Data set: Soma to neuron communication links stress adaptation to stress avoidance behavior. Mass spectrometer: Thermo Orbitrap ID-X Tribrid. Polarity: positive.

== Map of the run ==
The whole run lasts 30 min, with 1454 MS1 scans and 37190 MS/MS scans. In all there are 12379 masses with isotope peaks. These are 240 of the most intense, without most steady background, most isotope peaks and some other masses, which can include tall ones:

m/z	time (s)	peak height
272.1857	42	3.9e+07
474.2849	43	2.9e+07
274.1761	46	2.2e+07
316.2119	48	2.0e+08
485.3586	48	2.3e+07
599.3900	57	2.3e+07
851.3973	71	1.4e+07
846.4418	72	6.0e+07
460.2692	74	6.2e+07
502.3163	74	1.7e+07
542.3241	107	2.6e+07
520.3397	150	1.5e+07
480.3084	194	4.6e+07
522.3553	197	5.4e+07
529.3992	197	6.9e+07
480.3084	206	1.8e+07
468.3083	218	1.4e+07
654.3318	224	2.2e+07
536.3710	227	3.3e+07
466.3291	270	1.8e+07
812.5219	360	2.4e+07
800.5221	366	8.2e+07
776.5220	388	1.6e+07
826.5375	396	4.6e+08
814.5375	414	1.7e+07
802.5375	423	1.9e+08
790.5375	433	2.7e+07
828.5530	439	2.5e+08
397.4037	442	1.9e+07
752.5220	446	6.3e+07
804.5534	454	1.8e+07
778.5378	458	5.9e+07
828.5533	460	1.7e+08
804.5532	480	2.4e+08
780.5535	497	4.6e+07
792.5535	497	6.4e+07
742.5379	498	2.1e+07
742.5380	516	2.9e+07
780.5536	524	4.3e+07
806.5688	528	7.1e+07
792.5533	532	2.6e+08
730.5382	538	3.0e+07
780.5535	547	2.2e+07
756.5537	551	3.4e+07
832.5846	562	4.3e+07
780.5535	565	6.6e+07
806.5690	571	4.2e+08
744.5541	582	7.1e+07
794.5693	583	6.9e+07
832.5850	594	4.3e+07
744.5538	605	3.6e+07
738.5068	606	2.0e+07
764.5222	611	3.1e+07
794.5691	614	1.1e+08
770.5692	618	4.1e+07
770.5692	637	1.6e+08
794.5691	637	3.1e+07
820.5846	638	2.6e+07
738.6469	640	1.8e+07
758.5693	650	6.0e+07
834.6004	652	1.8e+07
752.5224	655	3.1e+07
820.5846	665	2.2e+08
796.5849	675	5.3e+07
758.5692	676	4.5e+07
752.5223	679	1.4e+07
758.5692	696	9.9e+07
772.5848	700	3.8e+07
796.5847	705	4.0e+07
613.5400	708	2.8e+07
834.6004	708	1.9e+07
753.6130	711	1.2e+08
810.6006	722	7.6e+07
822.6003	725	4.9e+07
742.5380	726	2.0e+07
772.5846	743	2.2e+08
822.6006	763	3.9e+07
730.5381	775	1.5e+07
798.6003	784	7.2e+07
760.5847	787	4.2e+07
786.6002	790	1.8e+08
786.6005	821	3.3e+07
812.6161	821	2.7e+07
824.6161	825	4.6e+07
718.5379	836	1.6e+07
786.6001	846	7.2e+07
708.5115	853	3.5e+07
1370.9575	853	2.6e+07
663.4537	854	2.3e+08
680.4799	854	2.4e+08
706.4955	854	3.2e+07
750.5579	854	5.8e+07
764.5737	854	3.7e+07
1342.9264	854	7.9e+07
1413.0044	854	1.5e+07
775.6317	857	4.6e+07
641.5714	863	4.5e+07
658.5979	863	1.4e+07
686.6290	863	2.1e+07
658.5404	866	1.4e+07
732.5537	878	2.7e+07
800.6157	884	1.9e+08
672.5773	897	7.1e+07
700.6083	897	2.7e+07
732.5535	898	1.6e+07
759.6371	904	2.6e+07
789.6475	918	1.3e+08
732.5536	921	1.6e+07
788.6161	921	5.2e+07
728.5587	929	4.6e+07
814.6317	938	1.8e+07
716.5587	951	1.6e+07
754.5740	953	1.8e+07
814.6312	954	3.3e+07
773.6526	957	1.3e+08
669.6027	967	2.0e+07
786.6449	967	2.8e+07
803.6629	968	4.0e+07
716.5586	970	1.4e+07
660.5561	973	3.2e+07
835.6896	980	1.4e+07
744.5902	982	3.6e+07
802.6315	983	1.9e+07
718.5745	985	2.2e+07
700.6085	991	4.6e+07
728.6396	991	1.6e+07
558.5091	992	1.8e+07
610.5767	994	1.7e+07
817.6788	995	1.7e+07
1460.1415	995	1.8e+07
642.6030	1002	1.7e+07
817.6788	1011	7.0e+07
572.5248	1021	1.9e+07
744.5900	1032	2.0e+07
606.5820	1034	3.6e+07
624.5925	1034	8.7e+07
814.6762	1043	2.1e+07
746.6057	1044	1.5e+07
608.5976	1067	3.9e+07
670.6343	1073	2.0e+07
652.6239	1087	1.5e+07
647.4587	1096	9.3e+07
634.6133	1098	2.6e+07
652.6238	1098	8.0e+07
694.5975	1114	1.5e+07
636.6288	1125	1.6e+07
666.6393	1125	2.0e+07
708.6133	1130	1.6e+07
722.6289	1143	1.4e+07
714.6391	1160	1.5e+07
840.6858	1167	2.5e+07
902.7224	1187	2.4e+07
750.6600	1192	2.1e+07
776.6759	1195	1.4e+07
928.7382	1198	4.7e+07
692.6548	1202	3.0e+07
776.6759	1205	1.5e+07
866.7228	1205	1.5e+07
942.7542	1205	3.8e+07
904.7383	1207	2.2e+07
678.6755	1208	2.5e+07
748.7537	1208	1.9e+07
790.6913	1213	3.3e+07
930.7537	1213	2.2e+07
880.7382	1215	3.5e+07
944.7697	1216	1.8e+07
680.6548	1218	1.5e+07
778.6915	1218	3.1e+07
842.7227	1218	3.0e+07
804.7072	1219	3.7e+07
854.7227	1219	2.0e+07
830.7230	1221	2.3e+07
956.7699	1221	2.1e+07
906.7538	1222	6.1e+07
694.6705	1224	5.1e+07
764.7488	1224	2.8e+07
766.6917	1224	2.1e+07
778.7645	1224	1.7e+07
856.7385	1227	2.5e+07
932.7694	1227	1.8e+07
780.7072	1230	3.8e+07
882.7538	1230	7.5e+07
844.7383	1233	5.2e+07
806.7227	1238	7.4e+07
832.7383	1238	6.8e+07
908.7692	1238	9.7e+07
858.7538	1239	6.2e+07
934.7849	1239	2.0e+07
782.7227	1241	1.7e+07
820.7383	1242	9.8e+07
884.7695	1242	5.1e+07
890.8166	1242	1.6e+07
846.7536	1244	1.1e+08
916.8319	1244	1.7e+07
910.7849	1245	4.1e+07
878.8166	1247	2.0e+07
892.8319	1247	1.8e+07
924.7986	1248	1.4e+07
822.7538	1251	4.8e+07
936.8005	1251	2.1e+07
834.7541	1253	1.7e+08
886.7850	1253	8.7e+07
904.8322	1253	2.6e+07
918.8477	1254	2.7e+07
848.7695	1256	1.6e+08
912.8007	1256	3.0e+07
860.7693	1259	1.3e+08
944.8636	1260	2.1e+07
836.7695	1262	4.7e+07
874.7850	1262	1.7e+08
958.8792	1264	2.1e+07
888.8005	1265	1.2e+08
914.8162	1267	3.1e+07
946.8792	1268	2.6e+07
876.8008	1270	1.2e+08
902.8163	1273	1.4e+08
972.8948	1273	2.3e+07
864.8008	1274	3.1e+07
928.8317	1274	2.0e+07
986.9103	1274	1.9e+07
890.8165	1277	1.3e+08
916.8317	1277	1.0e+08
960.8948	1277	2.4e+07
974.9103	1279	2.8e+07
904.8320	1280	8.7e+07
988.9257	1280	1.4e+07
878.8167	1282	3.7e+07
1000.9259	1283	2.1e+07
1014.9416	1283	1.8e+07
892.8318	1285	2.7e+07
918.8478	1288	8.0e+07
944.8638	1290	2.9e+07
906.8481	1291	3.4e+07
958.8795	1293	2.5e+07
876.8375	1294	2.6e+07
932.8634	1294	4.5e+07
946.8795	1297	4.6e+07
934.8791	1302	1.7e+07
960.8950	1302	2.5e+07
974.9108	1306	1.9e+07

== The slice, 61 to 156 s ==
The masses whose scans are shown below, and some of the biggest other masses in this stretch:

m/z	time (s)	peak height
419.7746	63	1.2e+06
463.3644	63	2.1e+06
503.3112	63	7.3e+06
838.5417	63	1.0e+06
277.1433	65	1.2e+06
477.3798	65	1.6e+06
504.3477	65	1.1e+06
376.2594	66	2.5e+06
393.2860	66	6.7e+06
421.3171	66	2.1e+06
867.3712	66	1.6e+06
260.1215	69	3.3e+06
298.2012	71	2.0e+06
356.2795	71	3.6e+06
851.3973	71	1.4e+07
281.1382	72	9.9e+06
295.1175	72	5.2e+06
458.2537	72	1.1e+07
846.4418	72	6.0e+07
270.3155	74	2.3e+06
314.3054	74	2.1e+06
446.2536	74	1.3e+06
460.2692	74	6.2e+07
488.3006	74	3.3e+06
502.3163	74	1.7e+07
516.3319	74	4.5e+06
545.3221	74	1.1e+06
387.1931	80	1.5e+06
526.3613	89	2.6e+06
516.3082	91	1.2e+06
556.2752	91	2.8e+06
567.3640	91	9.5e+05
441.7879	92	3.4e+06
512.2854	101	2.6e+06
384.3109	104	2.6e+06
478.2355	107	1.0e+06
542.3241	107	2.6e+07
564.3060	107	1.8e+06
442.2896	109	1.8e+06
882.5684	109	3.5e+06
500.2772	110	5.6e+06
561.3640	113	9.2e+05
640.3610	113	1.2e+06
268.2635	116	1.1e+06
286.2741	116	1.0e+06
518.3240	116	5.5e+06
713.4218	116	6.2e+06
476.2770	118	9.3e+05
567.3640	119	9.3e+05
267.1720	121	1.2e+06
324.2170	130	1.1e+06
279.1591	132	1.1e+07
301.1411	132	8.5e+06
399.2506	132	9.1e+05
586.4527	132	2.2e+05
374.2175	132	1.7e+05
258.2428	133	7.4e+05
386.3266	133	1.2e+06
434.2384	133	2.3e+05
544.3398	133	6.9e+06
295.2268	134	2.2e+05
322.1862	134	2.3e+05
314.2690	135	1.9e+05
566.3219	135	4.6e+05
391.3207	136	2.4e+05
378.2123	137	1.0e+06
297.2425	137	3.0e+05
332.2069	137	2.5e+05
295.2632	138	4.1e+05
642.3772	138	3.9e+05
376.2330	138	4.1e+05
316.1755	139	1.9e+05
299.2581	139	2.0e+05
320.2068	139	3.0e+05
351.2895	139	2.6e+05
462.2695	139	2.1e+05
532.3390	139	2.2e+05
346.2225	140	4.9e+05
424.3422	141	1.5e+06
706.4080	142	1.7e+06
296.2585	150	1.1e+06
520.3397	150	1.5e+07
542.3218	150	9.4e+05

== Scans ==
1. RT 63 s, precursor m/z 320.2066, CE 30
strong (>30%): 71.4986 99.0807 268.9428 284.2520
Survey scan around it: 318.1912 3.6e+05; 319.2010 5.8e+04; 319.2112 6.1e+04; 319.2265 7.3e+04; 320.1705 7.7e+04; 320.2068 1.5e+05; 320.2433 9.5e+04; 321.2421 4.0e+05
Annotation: Tentative composition C15H30NO6+. This scan alone may not settle the call. Some main peaks are unassigned, so the spectrum may be mixed. The spectrum may be mixed.

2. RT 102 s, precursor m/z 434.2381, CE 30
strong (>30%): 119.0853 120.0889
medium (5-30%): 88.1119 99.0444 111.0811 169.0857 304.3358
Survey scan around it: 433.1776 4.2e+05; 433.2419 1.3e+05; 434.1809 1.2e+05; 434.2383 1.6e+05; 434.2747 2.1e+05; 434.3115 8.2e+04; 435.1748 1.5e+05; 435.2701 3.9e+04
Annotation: Low-mass fragments fit 169.0857 C9H13O3+, 119.0853 C9H11+, 88.1119 C5H14N+. The spectrum may be mixed.

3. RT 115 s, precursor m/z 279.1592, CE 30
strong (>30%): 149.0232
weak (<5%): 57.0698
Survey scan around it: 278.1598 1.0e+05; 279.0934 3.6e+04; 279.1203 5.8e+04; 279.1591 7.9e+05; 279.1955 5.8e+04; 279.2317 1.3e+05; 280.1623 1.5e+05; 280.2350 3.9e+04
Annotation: [M+H]+ of C16H22O4; a weak lead is Dibutyl phthalate, CCCCOC(=O)c1ccccc1C(=O)OCCCC or something close to it. Confidence 0.55. Class: Benzene and substituted derivatives.
Annotated peaks: 149.0232 C8H5O3+

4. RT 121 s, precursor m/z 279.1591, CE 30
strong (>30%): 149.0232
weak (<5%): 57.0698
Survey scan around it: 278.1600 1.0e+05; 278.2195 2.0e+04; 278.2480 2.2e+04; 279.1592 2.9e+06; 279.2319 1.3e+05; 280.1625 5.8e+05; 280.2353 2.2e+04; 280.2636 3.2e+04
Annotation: [M+H]+ of C16H22O4; a weak lead is Dibutyl phthalate, CCCCOC(=O)c1ccccc1C(=O)OCCCC or something close to it. Confidence 0.55. Class: Benzene and substituted derivatives.
Annotated peaks: 57.0698 C4H9+; 149.0232 C8H5O3+

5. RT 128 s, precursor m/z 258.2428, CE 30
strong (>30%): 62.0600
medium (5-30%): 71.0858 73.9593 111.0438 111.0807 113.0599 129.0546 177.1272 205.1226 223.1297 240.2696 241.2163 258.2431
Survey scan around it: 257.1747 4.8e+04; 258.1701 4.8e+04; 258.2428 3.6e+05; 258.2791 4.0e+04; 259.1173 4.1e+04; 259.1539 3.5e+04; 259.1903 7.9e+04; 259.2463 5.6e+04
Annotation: NAE 13:0, C15H31NO2, [M+H]+; N-acylethanolamine by its class-specific fragments. Branching and the place of the chain on the backbone are not determined.
Annotated peaks: 62.0600 C2H8NO+; 71.0858 C5H11+; 111.0807 C7H11O+; 113.0599 C6H9O2+; 241.2163 C15H29O2+ (NH3 lost); 258.2431 precursor

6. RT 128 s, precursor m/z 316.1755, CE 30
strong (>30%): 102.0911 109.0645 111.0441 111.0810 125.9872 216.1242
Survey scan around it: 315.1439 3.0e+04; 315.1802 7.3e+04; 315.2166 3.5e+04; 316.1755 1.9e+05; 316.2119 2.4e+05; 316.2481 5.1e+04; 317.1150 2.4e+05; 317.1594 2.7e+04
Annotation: Ion formula C15H26NO6+; adduct and structure open. This scan alone may not settle the call. Confidence 0.91. The spectrum may be mixed.
Annotated peaks: 102.0911 C5H12NO+; 109.0645 C7H9O+; 111.0441 C6H7O2+; 111.0810 C7H11O+

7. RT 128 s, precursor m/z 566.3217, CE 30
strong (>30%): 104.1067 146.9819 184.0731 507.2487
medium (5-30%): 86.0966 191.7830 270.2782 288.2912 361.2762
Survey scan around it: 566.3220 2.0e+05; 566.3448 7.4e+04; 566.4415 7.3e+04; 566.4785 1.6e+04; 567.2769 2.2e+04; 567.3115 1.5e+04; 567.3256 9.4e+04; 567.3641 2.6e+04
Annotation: Probably LPC 20:4, C28H50NO7P, as [M+Na]+. Confidence 0.78.
Annotated peaks: 86.0966 C5H12N+; 104.1067 C5H14NO+; 146.9819 C2H5NaO4P+; 270.2782 C17H36NO+; 361.2762 C26H35N+•; 507.2487 C25H41NaO7P+ (C3H9N lost)

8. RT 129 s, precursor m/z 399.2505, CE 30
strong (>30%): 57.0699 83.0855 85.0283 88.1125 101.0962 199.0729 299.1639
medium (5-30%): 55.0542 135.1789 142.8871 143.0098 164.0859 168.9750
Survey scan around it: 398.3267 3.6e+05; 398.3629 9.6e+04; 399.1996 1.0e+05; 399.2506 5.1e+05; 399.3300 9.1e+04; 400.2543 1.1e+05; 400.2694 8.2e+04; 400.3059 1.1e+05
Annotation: C18H39O7P, seen as [M+H]+; assigned to Tri(butoxyethyl)phosphate, CCCCOCCOP(=O)(OCCOCCCC)OCCOCCCC. Confidence 0.92. Class: Organic phosphoric acids and derivatives.
Structure candidates for C18H39O7P [M+H]+, most likely first: Tri(butoxyethyl)phosphate, CCCCOCCOP(=O)(OCCOCCCC)OCCOCCCC 0.92; other 0.08
Annotated peaks: 55.0542 C4H7+; 57.0699 C4H9+; 83.0855 C6H11+; 85.0283 C4H5O2+; 101.0962 C6H13O+; 143.0098 C2H8O5P+; 199.0729 C6H16O5P+

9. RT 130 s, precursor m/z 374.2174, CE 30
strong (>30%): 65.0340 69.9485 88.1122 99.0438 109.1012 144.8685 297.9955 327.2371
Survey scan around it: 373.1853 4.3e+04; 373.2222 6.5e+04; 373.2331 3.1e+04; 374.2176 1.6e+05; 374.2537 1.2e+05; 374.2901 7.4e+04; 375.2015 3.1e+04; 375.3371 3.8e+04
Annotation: Tentative composition C18H32NO7+. This ion alone may not settle the call. Some main peaks are unassigned, so the spectrum may be mixed. The spectrum may be mixed.

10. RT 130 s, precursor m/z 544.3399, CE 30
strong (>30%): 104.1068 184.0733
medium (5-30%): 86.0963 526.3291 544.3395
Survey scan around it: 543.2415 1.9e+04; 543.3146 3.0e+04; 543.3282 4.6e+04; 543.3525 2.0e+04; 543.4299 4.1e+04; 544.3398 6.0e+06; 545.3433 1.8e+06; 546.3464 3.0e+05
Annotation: Comes out with scan 7, and the two masses fit one molecule, C28H50NO7P, as [M+Na]+ there and [M+H]+ here. [M+H]+ of LPC 20:4, C28H50NO7P (rule-based lipid annotation).
Annotated peaks: 86.0963 C5H12N+; 104.1068 C5H14NO+; 184.0733 C5H15NO4P+; 526.3291 C28H49NO6P+ (H2O lost); 544.3395 precursor

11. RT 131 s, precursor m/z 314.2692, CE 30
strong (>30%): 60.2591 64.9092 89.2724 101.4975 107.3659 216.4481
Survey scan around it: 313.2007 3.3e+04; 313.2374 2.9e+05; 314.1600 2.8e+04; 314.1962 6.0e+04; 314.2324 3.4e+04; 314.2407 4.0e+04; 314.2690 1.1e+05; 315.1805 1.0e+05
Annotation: Tentative composition C18H36NO3+. This scan alone may not settle the call. Some main peaks are unassigned, so the spectrum may be mixed. The spectrum may be mixed.

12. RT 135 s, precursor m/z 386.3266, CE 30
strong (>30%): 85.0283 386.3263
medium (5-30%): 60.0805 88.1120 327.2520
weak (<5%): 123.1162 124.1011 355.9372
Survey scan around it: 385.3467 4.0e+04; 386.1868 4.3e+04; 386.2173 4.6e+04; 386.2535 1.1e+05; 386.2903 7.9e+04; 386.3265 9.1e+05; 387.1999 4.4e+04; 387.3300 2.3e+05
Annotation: [M+H]+ of CAR 15:0, C22H43NO4 (rule-based lipid annotation). The spectrum gives chain length, not branching or attachment site.
Annotated peaks: 60.0805 C3H10N+; 85.0283 C4H5O2+; 88.1120 C5H14N+; 123.1162 C9H15+; 327.2520 C19H35O4+ (C3H9N lost); 386.3263 precursor

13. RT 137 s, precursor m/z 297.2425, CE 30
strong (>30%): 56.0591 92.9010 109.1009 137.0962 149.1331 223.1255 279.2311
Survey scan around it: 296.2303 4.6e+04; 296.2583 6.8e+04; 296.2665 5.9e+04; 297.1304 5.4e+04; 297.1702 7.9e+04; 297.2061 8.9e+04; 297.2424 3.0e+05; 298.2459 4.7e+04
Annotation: Ion formula C18H33O3+; adduct and structure open. Confidence 0.99.
Annotated peaks: 109.1009 C8H13+; 137.0962 C9H13O+; 149.1331 C11H17+; 279.2311 C18H31O2+ (H2O lost)

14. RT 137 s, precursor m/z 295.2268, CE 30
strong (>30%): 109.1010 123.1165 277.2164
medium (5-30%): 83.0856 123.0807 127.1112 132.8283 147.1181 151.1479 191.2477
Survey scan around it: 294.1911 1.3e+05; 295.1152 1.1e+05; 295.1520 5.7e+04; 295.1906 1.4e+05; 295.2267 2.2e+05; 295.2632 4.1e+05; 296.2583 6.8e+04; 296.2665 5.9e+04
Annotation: Ion formula C18H31O3+; adduct and structure open. Confidence 0.99.
Annotated peaks: 83.0856 C6H11+; 109.1010 C8H13+; 123.0807 C8H11O+; 123.1165 C9H15+; 127.1112 C8H15O+; 151.1479 C11H19+; 277.2164 C18H29O2+ (H2O lost)

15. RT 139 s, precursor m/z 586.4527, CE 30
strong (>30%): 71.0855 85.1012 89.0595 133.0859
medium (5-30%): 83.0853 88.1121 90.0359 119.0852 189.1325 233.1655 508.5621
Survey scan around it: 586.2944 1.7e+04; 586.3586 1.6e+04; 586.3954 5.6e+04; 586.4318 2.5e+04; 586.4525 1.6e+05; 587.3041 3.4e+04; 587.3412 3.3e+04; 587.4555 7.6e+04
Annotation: Ion formula C29H64NO10+; adduct and structure open. Confidence 0.96. Class: Organooxygen compounds.
Annotated peaks: 71.0855 C5H11+; 83.0853 C6H11+; 85.1012 C6H13+; 89.0595 C4H9O2+; 119.0852 C9H11+; 133.0859 C6H13O3+

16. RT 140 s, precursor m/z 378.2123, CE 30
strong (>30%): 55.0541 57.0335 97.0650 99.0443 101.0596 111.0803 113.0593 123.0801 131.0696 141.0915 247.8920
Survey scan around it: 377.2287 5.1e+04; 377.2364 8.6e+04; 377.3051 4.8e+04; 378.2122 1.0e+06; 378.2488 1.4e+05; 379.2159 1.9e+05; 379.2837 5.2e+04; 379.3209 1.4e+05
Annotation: Ion C17H32NO8+, likely [M+NH4]+ of C17H28O8; structure open. Confidence 0.90.
Structure candidates for C17H28O8 [M+NH4]+, most likely first: C(OCC(COCC1CO1)(COCC1CO1)COCC1CO1)C1CO1 0.29; CCC(=O)OCC(COC(=O)CC)(COC(=O)CC)COC(=O)CC 0.05; other 0.66
Annotated peaks: 55.0541 C4H7+; 57.0335 C3H5O+; 97.0650 C6H9O+; 99.0443 C5H7O2+; 101.0596 C5H9O2+; 111.0803 C7H11O+; 113.0593 C6H9O2+; 123.0801 C8H11O+; 131.0696 C6H11O3+; 141.0915 C8H13O2+

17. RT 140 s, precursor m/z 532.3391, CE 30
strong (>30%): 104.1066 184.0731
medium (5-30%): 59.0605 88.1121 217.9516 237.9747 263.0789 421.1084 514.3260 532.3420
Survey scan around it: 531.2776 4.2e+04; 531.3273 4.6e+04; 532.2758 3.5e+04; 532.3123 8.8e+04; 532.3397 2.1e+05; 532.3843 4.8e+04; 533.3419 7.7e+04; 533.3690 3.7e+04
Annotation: Level 3: LPC 19:3 | C27H50NO7P | [M+H]+.
Annotated peaks: 88.1121 C5H14N+; 104.1066 C5H14NO+; 184.0731 C5H15NO4P+; 532.3420 precursor

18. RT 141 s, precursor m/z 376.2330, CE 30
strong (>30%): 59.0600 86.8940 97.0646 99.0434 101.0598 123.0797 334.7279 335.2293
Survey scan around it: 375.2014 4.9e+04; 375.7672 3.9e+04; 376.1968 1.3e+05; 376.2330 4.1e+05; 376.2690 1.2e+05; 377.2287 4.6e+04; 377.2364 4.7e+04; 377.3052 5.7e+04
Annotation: Tentative composition C18H34NO7+. This scan alone may not settle the call. Confidence 0.80.
Annotated peaks: 97.0646 C6H9O+; 99.0434 C5H7O2+; 101.0598 C5H9O2+; 123.0797 C8H11O+

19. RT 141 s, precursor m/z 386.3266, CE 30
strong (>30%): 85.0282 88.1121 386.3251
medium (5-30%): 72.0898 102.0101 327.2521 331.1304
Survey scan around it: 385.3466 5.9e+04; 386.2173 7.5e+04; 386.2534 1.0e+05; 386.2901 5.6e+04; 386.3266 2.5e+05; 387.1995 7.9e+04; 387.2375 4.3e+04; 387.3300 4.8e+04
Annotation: Ion formula C22H44NO4+; adduct and structure open. This scan alone may not settle the call. Confidence 0.95. The spectrum may be mixed.
Annotated peaks: 85.0282 C4H5O2+; 88.1121 C5H14N+; 327.2521 C19H35O4+ (C3H9N lost); 386.3251 precursor

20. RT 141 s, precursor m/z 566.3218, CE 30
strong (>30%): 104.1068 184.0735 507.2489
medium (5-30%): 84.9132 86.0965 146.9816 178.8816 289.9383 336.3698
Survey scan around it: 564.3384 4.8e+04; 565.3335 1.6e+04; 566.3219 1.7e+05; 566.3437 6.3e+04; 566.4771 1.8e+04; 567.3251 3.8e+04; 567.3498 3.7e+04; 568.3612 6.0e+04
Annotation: Ion formula C28H50NNaO7P+; adduct and structure open. Confidence 1.00. Class: Glycerophospholipids.
Annotated peaks: 86.0965 C5H12N+; 104.1068 C5H14NO+; 146.9816 C2H5NaO4P+

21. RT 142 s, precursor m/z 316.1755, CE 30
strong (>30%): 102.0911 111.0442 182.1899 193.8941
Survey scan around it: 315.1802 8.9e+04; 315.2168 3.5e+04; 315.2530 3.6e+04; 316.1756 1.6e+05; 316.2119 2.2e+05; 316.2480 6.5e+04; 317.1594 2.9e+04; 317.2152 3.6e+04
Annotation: Tentative composition C15H26NO6+. This scan alone may not settle the call. Confidence 0.87. The spectrum may be mixed.
Annotated peaks: 102.0911 C5H12NO+; 111.0442 C6H7O2+; 182.1899 C12H24N+

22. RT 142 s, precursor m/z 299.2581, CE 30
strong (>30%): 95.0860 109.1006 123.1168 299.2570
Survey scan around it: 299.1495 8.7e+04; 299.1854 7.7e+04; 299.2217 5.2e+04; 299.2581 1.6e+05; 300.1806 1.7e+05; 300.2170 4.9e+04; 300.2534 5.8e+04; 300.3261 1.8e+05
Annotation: Ion formula C18H35O3+; adduct and structure open. Confidence 0.99.
Annotated peaks: 95.0860 C7H11+; 109.1006 C8H13+; 123.1168 C9H15+; 299.2570 precursor

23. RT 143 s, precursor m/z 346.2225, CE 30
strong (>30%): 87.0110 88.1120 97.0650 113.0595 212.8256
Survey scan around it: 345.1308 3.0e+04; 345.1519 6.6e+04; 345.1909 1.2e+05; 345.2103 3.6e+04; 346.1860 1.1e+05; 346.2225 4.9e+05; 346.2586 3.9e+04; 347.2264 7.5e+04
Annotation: Tentative composition C17H32NO6+. Confidence 0.54.
Annotated peaks: 88.1120 C5H14N+; 97.0650 C6H9O+; 113.0595 C6H9O2+

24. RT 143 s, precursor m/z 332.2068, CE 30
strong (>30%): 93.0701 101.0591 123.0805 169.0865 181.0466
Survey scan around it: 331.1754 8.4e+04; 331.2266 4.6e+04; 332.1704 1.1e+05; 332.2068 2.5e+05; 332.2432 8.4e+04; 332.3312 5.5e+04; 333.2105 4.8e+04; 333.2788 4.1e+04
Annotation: Tentative composition C16H30NO6+. This scan alone may not settle the call. Confidence 0.78. The spectrum may be mixed.
Annotated peaks: 93.0701 C7H9+; 101.0591 C5H9O2+; 123.0805 C8H11O+; 169.0865 C9H13O3+

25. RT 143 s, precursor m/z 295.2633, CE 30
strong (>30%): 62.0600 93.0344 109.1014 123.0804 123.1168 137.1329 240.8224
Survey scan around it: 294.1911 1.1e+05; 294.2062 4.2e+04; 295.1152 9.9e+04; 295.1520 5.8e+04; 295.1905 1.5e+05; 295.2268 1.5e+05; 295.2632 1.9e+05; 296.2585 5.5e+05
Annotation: Ion formula C19H35O2+; adduct and structure open. This scan alone may not settle the call. Confidence 0.91. The spectrum may be mixed.
Annotated peaks: 109.1014 C8H13+; 123.0804 C8H11O+; 123.1168 C9H15+; 137.1329 C10H17+

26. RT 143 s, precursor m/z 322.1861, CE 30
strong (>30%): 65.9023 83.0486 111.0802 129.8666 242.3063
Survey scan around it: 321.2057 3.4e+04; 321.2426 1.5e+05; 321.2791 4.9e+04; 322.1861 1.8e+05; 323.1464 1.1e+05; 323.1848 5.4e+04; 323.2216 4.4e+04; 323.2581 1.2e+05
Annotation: Tentative composition C14H28NO7+. This ion alone may not settle the call. Confidence 0.76.
Annotated peaks: 83.0486 C5H7O+; 111.0802 C7H11O+

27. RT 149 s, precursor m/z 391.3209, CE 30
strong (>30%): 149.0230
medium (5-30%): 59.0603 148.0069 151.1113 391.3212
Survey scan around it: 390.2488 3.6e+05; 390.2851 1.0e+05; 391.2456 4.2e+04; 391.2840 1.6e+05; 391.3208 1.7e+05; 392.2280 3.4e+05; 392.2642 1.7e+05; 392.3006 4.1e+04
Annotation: Ion formula C25H43O3+; adduct and structure open. This scan alone may not settle the call. The spectrum may be mixed.

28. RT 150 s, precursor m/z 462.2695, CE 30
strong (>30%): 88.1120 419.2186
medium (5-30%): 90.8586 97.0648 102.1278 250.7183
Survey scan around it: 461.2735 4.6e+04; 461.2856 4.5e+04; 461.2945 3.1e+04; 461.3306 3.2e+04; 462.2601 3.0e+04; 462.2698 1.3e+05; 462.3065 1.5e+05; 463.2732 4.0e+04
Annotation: Low-mass fragments fit 102.1278 C6H16N+, 97.0648 C6H9O+, 88.1120 C5H14N+. The spectrum may be mixed.

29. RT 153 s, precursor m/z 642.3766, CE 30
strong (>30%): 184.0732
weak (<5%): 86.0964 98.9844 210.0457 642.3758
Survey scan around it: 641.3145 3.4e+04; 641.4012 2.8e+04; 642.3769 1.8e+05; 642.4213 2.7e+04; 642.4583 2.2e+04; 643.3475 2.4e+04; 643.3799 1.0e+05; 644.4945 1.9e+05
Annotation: Tentative composition C33H57NO9P+. This scan alone may not settle the call. Confidence 0.71.
Annotated peaks: 184.0732 C5H15NO4P+; 642.3758 precursor

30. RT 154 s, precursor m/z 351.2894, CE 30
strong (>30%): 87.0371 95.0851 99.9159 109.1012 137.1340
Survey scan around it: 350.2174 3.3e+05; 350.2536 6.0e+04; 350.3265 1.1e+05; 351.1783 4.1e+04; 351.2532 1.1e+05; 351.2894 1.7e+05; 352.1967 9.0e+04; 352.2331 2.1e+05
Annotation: Tentative composition C22H39O3+. Confidence 0.90. The spectrum may be mixed.
Structure candidates for C22H38O3 [M+H]+, most likely first: Tornabeatin A, CCCCCCC=CCCCCCCCC=C1CC(C)(CO)OC1=O 0.18; CCC1CCCCC1(CC1CO1)OC1(CC2CO2)CCCCC1CC 0.08; C=CC(C)(CCC=C(C)C)OC(=O)CC1(C)CCC(C(C)C)C(O)C1 0.06; other 0.68
Annotated peaks: 95.0851 C7H11+; 109.1012 C8H13+

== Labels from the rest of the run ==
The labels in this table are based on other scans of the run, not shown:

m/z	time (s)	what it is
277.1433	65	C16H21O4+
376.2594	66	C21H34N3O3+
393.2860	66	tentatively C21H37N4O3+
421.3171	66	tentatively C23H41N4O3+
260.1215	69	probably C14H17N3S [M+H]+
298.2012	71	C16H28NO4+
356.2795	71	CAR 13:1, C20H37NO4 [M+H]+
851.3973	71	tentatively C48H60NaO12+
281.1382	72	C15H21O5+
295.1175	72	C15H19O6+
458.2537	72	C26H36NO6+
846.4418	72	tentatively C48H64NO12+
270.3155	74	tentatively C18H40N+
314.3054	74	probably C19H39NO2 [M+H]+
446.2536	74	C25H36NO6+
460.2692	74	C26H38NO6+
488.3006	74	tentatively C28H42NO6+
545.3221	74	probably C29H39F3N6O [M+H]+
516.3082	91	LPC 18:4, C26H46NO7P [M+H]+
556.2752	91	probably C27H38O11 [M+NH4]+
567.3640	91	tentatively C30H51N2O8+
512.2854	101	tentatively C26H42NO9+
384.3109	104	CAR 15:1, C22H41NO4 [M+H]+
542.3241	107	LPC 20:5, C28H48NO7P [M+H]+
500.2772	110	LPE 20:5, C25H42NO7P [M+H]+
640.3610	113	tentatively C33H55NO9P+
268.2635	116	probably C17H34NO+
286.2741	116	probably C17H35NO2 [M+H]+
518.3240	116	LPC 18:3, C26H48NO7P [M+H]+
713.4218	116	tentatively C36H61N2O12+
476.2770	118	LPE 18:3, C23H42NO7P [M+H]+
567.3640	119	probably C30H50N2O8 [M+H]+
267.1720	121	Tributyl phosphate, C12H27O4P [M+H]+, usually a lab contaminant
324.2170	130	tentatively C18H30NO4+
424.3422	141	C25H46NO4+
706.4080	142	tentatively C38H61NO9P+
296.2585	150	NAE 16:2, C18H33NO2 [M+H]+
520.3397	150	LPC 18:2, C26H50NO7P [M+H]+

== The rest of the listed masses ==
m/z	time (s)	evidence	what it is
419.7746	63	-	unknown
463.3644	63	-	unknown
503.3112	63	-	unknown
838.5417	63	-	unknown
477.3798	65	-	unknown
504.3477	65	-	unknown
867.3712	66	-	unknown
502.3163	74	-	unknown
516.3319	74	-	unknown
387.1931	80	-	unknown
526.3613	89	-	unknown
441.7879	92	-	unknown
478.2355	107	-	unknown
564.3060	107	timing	probably [M+Na]+ of the molecule that gives 542.3241 (LPC 20:5)
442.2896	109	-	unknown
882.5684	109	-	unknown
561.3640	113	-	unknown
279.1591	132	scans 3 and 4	tentatively Dibutyl phthalate or an isomer, C16H22O4 [M+H]+, usually a lab contaminant
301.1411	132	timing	probably [M+Na]+ of the molecule that gives 279.1591 (tentatively Dibutyl phthalate or an isomer), usually a lab contaminant
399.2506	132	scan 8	Tri(butoxyethyl)phosphate, C18H39O7P [M+H]+, usually a lab contaminant
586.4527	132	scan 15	C29H64NO10+
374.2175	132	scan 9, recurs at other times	tentatively C18H32NO7+ (the spectrum may be mixed) (perhaps background, or a peak's tail)
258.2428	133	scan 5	NAE 13:0, C15H31NO2 [M+H]+
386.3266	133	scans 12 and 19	CAR 15:0, C22H43NO4 [M+H]+
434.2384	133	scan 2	unknown
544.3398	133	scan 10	LPC 20:4, C28H50NO7P [M+H]+
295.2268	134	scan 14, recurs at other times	C18H31O3+ (perhaps background, or a peak's tail)
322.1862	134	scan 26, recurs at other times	tentatively C14H28NO7+ (perhaps background, or a peak's tail)
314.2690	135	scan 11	tentatively C18H36NO3+ (the spectrum may be mixed)
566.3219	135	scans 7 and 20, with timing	probably [M+Na]+ of the molecule that gives 544.3398 (LPC 20:4)
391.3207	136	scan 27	probably C25H43O3+ (the spectrum may be mixed)
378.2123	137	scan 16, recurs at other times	probably C17H28O8 [M+NH4]+ (perhaps background, or a peak's tail)
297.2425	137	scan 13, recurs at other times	C18H33O3+ (perhaps background, or a peak's tail)
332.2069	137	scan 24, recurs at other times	tentatively C16H30NO6+ (the spectrum may be mixed) (perhaps background, or a peak's tail)
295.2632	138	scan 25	probably C19H35O2+ (the spectrum may be mixed)
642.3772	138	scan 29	tentatively C33H57NO9P+
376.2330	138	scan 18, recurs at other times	tentatively C18H34NO7+ (perhaps background, or a peak's tail)
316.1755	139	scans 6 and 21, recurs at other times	probably C15H26NO6+ (the spectrum may be mixed) (perhaps background, or a peak's tail)
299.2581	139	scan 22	C18H35O3+
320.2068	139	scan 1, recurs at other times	tentatively C15H30NO6+ (the spectrum may be mixed) (perhaps background, or a peak's tail)
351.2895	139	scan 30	tentatively C22H39O3+ (the spectrum may be mixed)
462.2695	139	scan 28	unknown
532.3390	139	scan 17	LPC 19:3, C27H50NO7P [M+H]+
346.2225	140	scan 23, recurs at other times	tentatively C17H32NO6+ (perhaps background, or a peak's tail)
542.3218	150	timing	probably [M+Na]+ of the molecule that gives 520.3397 (LPC 18:2)

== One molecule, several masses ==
- At 107 s, 2 masses probably come from one molecule, LPC 20:5 (C28H48NO7P): 542.3241 [M+H]+ and 564.3060 [M+Na]+.
- At 132 s, 2 masses probably come from one molecule, tentatively Dibutyl phthalate or an isomer (C16H22O4), usually a lab contaminant: 279.1591 [M+H]+ and 301.1411 [M+Na]+.
- At 133 s, 2 masses probably come from one molecule, LPC 20:4 (C28H50NO7P): 544.3398 [M+H]+ and 566.3219 [M+Na]+.
- At 150 s, 2 masses probably come from one molecule, LPC 18:2 (C26H50NO7P): 520.3397 [M+H]+ and 542.3218 [M+Na]+.